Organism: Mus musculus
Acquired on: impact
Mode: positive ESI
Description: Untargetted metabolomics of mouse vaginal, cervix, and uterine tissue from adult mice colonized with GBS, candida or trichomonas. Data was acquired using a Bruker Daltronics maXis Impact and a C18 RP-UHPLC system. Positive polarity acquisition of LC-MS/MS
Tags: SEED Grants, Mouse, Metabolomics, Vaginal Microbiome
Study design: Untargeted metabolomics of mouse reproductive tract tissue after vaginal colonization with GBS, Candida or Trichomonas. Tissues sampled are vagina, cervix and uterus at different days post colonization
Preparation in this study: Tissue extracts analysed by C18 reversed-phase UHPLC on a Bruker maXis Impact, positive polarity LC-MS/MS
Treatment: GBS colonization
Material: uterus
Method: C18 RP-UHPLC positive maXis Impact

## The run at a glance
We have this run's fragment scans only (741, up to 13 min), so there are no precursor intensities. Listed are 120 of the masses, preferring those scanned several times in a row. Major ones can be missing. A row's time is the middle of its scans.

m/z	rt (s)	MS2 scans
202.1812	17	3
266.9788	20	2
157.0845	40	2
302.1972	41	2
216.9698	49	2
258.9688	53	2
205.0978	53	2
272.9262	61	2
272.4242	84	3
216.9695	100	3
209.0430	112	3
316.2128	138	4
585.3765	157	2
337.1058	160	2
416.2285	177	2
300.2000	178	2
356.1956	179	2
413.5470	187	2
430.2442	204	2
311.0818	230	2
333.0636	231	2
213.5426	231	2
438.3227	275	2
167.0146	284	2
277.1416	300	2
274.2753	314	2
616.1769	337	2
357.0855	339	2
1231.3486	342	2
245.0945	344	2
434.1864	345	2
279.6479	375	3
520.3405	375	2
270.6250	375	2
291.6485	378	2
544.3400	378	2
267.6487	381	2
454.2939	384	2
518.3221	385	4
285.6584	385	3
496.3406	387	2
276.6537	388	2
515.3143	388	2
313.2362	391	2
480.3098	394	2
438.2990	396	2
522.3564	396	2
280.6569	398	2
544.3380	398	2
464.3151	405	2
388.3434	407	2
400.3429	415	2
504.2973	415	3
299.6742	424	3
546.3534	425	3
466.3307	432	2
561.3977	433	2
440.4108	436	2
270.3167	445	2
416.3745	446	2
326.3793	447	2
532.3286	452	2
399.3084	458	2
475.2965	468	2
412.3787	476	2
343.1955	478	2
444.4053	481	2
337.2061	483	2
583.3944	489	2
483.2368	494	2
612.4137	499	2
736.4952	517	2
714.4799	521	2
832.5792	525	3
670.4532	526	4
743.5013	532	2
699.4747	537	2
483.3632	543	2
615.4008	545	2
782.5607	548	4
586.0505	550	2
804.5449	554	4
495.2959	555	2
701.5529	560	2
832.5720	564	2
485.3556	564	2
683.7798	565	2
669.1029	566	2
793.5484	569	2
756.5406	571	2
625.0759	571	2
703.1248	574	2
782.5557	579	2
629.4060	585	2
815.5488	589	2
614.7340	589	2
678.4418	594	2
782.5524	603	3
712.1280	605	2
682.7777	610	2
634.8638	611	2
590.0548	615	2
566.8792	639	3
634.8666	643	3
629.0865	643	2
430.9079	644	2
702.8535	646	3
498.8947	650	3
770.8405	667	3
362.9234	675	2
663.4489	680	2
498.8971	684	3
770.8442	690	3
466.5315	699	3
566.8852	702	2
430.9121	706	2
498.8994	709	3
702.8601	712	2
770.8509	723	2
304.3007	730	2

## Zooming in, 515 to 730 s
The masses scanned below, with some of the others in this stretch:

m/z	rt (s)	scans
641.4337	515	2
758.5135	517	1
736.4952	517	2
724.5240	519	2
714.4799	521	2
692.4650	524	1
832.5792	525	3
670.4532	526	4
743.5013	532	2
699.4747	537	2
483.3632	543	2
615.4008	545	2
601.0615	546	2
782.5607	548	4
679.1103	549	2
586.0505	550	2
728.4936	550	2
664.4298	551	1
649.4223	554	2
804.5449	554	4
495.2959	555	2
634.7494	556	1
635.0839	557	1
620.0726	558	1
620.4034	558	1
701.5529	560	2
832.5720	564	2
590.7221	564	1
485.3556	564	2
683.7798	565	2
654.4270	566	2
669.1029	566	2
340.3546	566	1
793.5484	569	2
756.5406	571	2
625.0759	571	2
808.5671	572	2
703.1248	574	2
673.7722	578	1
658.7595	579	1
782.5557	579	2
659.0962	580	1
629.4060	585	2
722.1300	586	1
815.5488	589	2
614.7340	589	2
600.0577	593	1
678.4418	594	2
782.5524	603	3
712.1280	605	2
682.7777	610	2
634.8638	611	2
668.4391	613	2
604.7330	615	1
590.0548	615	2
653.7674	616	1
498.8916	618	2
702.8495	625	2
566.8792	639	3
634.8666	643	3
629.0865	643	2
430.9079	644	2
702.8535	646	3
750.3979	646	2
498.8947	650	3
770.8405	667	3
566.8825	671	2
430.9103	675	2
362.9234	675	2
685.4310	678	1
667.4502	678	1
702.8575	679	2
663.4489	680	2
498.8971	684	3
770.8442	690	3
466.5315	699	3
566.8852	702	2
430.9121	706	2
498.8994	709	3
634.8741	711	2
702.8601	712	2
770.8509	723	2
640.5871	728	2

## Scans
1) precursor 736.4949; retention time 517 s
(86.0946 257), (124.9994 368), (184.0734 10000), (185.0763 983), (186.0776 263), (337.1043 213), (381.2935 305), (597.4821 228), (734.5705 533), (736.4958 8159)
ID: Tentative composition C41H71NO8P+. A better scan would help confirm this. Confidence 0.77.
Assigned peaks:
184.0734 = C5H15NO4P+
736.4958 = C41H71NO8P+ (precursor)

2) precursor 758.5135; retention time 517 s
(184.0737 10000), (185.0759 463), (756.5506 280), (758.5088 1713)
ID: Likely the lipid PC 36:7 (C44H74NO8P, [M+H-H2O]+). A better scan would help confirm this. Confidence 0.72.
Assigned peaks:
184.0737 = C5H15NO4P+
758.5088 = C44H73NO7P+ (precursor)

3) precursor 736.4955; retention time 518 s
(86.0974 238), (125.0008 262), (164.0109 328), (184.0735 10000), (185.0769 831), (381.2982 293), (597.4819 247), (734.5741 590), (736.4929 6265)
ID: Precursor ion composition C41H71NO8P+; no structure assigned.
Assigned peaks:
184.0735 = C5H15NO4P+
736.4929 = C41H71NO8P+ (precursor)

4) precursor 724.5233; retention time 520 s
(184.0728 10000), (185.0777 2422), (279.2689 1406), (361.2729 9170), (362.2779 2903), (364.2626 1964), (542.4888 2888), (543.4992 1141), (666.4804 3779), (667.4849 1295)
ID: Tentative composition C39H76NNaO7P+. This ion alone may not settle the call. Confidence 0.65.
Assigned peaks:
279.2689 = C19H35O+
361.2729 = C21H38NaO3+

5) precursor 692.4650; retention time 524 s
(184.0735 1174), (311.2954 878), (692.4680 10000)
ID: Tentative composition C39H67NO7P+. Confidence 0.88. Class: Glycerophospholipids. A better scan would help confirm this.
Assigned peaks:
184.0735 = C5H15NO4P+
311.2954 = C20H39O2+
692.4680 = C39H67NO7P+ (precursor)

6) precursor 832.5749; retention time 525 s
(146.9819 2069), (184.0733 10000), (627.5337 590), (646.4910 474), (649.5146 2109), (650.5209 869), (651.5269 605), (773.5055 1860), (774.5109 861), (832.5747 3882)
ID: Tentative composition C46H82NNaO8P+. Confidence 0.84. Class: Glycerophospholipids. The selected precursor is its M+2 isotope peak.

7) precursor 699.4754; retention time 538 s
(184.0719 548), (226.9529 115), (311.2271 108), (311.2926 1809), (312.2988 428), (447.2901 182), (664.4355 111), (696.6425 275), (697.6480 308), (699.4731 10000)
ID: Tentative composition C37H68N2O8P+. A better scan would help confirm this.

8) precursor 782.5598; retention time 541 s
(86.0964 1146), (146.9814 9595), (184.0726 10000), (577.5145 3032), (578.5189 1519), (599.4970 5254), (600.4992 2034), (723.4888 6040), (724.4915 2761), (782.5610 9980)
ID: Precursor loses C3H9N to 723.4888.

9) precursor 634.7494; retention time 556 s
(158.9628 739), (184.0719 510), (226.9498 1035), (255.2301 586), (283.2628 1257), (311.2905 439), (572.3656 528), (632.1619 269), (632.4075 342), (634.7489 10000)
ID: Reads as inorganic or metal-containing ion. A better scan would help confirm this. Confidence 0.78.

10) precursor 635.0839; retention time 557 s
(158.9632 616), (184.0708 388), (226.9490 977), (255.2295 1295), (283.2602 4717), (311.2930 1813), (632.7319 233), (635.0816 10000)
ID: Reads as inorganic or metal-containing ion. A better scan would help confirm this. Confidence 0.77.

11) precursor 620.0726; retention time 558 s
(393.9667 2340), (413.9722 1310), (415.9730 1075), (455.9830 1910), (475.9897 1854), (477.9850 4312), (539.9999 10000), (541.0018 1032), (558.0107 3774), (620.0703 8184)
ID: Reads as inorganic or metal-containing ion. Confidence 0.80.

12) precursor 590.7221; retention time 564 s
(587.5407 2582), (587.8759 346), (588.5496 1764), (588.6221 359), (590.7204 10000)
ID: Reads as inorganic or metal-containing ion. A better scan would help confirm this. Confidence 0.78.

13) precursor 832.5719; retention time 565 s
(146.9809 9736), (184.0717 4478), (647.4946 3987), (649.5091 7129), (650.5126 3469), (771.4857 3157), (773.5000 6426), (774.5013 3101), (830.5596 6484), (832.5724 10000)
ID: Precursor loses C3H9N to 773.5000.

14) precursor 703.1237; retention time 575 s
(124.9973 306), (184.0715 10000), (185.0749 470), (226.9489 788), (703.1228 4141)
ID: Ion C27H31ClF3O16+; neutral C27H30ClF3O16, RDBE 11; structure open.

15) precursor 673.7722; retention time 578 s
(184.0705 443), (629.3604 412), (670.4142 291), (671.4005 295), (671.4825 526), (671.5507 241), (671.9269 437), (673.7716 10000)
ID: Reads as inorganic or metal-containing ion. A better scan would help confirm this. Confidence 0.77.

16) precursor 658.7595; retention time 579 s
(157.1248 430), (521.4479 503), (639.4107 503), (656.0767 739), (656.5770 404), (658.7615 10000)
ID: Reads as inorganic or metal-containing ion. A better scan would help confirm this. Confidence 0.73.

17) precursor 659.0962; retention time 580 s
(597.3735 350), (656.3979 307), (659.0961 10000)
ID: Reads as inorganic or metal-containing ion. A better scan would help confirm this. Confidence 0.63.

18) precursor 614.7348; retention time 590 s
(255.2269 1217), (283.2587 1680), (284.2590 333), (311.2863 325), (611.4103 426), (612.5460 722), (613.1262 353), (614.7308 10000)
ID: Reads as inorganic or metal-containing ion. A better scan would help confirm this. Confidence 0.74.

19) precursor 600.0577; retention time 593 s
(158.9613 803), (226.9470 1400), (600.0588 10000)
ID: Reads as inorganic or metal-containing ion. A better scan would help confirm this. Confidence 0.78.

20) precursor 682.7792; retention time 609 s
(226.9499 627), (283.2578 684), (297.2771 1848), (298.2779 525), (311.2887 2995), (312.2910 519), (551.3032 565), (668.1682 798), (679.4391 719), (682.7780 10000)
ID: Reads as inorganic or metal-containing ion. A better scan would help confirm this. Confidence 0.78.

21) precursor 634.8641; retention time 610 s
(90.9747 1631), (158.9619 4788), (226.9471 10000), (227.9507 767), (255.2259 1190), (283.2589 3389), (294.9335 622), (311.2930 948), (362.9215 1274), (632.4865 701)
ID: Reads as inorganic or metal-containing ion. Confidence 0.80.

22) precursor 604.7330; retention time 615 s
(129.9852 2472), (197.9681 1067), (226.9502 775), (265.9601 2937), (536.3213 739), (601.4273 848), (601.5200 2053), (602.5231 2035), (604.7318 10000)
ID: Reads as inorganic or metal-containing ion. Confidence 0.80.

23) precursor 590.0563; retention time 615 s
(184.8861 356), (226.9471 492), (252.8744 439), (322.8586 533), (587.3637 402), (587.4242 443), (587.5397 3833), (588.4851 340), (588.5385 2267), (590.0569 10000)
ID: Reads as inorganic or metal-containing ion. Confidence 0.80.

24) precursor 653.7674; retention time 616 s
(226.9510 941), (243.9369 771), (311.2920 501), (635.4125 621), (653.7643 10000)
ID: Reads as inorganic or metal-containing ion. A better scan would help confirm this. Confidence 0.78.

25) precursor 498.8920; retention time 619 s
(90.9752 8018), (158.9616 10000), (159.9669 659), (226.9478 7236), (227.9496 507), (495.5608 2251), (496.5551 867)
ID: Reads as inorganic or metal-containing ion. Confidence 0.80.

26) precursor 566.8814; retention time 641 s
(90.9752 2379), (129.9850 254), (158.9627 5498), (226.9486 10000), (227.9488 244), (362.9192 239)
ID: Reads as inorganic or metal-containing ion. Confidence 0.80.

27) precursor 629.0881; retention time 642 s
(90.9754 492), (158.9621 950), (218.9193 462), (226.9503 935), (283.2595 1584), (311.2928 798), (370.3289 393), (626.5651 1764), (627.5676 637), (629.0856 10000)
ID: Reads as inorganic or metal-containing ion. A better scan would help confirm this. Confidence 0.78.

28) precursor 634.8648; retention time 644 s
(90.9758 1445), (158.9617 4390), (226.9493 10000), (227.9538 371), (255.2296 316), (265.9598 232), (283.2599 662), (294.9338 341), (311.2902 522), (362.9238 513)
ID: Reads as inorganic or metal-containing ion. Confidence 0.80.

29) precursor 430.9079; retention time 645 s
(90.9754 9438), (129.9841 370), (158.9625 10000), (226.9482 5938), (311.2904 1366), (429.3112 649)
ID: Reads as inorganic or metal-containing ion. Confidence 0.80.

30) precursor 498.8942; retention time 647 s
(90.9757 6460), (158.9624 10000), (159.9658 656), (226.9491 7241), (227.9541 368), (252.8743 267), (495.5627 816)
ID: Reads as inorganic or metal-containing ion. Confidence 0.80.

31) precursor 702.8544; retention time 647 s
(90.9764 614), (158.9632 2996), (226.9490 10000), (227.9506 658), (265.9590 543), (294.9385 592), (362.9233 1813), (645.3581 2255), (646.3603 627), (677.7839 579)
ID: Reads as salt cluster ion (C7H14O21P2Na9+). Confidence 0.82.

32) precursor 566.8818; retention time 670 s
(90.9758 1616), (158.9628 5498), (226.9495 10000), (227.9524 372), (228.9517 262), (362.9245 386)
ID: Reads as inorganic or metal-containing ion. Confidence 0.80.

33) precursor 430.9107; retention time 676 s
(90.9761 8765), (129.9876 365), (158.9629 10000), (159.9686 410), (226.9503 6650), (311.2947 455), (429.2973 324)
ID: Reads as salt cluster ion. Confidence 0.80.

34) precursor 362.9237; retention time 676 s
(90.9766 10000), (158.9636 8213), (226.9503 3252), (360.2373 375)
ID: Reads as salt cluster ion. Confidence 0.80.

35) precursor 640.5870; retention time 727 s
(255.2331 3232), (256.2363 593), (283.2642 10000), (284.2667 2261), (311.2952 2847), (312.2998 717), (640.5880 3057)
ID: Tentative composition C39H78NO5+.
Assigned peaks:
255.2331 = C16H31O2+
283.2642 = C18H35O2+
311.2952 = C20H39O2+
640.5880 = C39H78NO5+ (precursor)

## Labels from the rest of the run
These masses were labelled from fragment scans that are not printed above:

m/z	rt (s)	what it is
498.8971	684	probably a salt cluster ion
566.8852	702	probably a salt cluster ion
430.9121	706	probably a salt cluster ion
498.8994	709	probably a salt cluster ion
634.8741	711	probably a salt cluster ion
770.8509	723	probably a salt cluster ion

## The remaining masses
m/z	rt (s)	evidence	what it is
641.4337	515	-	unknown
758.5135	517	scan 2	likely PC 36:7, C44H74NO8P [M+H-H2O]+
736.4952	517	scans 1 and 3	tentatively C41H71NO8P+
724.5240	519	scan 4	tentatively C39H76NNaO7P+
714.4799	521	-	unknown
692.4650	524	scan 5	tentatively C39H67NO7P+
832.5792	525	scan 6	perhaps an isotope peak of C46H82NNaO8P+
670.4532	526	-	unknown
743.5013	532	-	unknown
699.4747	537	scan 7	tentatively C37H68N2O8P+
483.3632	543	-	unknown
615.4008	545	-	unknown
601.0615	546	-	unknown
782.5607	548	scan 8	unknown
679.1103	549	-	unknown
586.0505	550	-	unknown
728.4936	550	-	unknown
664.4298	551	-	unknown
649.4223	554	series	probably an ethoxylated polymer, one of a series with steps of C2H4O
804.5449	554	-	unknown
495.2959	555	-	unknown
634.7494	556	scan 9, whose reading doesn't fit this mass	probably an ethoxylated polymer, one of a series with steps of C2H4O
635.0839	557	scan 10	probably an inorganic or metal-containing ion
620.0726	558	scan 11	probably an inorganic or metal-containing ion, in a PEG-type series, so probably a contaminant
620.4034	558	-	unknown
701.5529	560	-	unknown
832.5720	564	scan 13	unknown
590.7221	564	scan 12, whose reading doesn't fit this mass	probably an ethoxylated polymer, one of a series with steps of C2H4O
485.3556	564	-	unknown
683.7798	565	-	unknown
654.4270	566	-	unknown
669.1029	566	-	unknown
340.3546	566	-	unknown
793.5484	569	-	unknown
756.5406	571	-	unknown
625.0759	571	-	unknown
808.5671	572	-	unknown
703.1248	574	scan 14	C27H31ClF3O16+
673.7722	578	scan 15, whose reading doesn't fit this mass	unknown
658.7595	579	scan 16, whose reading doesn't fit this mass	unknown
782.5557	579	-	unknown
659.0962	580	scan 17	probably an inorganic or metal-containing ion
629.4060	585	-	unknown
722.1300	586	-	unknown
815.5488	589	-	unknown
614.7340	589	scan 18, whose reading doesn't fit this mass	unknown
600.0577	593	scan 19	probably an inorganic or metal-containing ion
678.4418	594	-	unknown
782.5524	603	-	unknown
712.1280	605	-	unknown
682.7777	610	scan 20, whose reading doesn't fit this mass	unknown
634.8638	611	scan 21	probably an inorganic or metal-containing ion
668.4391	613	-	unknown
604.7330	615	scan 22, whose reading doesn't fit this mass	unknown
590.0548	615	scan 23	probably an inorganic or metal-containing ion
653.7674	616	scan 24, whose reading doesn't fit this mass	unknown
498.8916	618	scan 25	probably an inorganic or metal-containing ion
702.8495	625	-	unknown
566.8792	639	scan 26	probably an inorganic or metal-containing ion
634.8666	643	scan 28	probably an inorganic or metal-containing ion
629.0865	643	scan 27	probably an inorganic or metal-containing ion
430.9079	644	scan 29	probably an inorganic or metal-containing ion
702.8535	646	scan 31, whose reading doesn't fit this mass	unknown
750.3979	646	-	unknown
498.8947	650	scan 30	probably an inorganic or metal-containing ion
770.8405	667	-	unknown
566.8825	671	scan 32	probably an inorganic or metal-containing ion
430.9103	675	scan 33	probably a salt cluster ion
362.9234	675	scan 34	probably a salt cluster ion
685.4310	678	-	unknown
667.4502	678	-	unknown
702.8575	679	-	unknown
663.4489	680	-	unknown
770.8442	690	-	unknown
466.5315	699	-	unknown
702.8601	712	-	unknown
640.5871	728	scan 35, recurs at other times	tentatively C39H78NO5+ (perhaps background, or a peak's tail)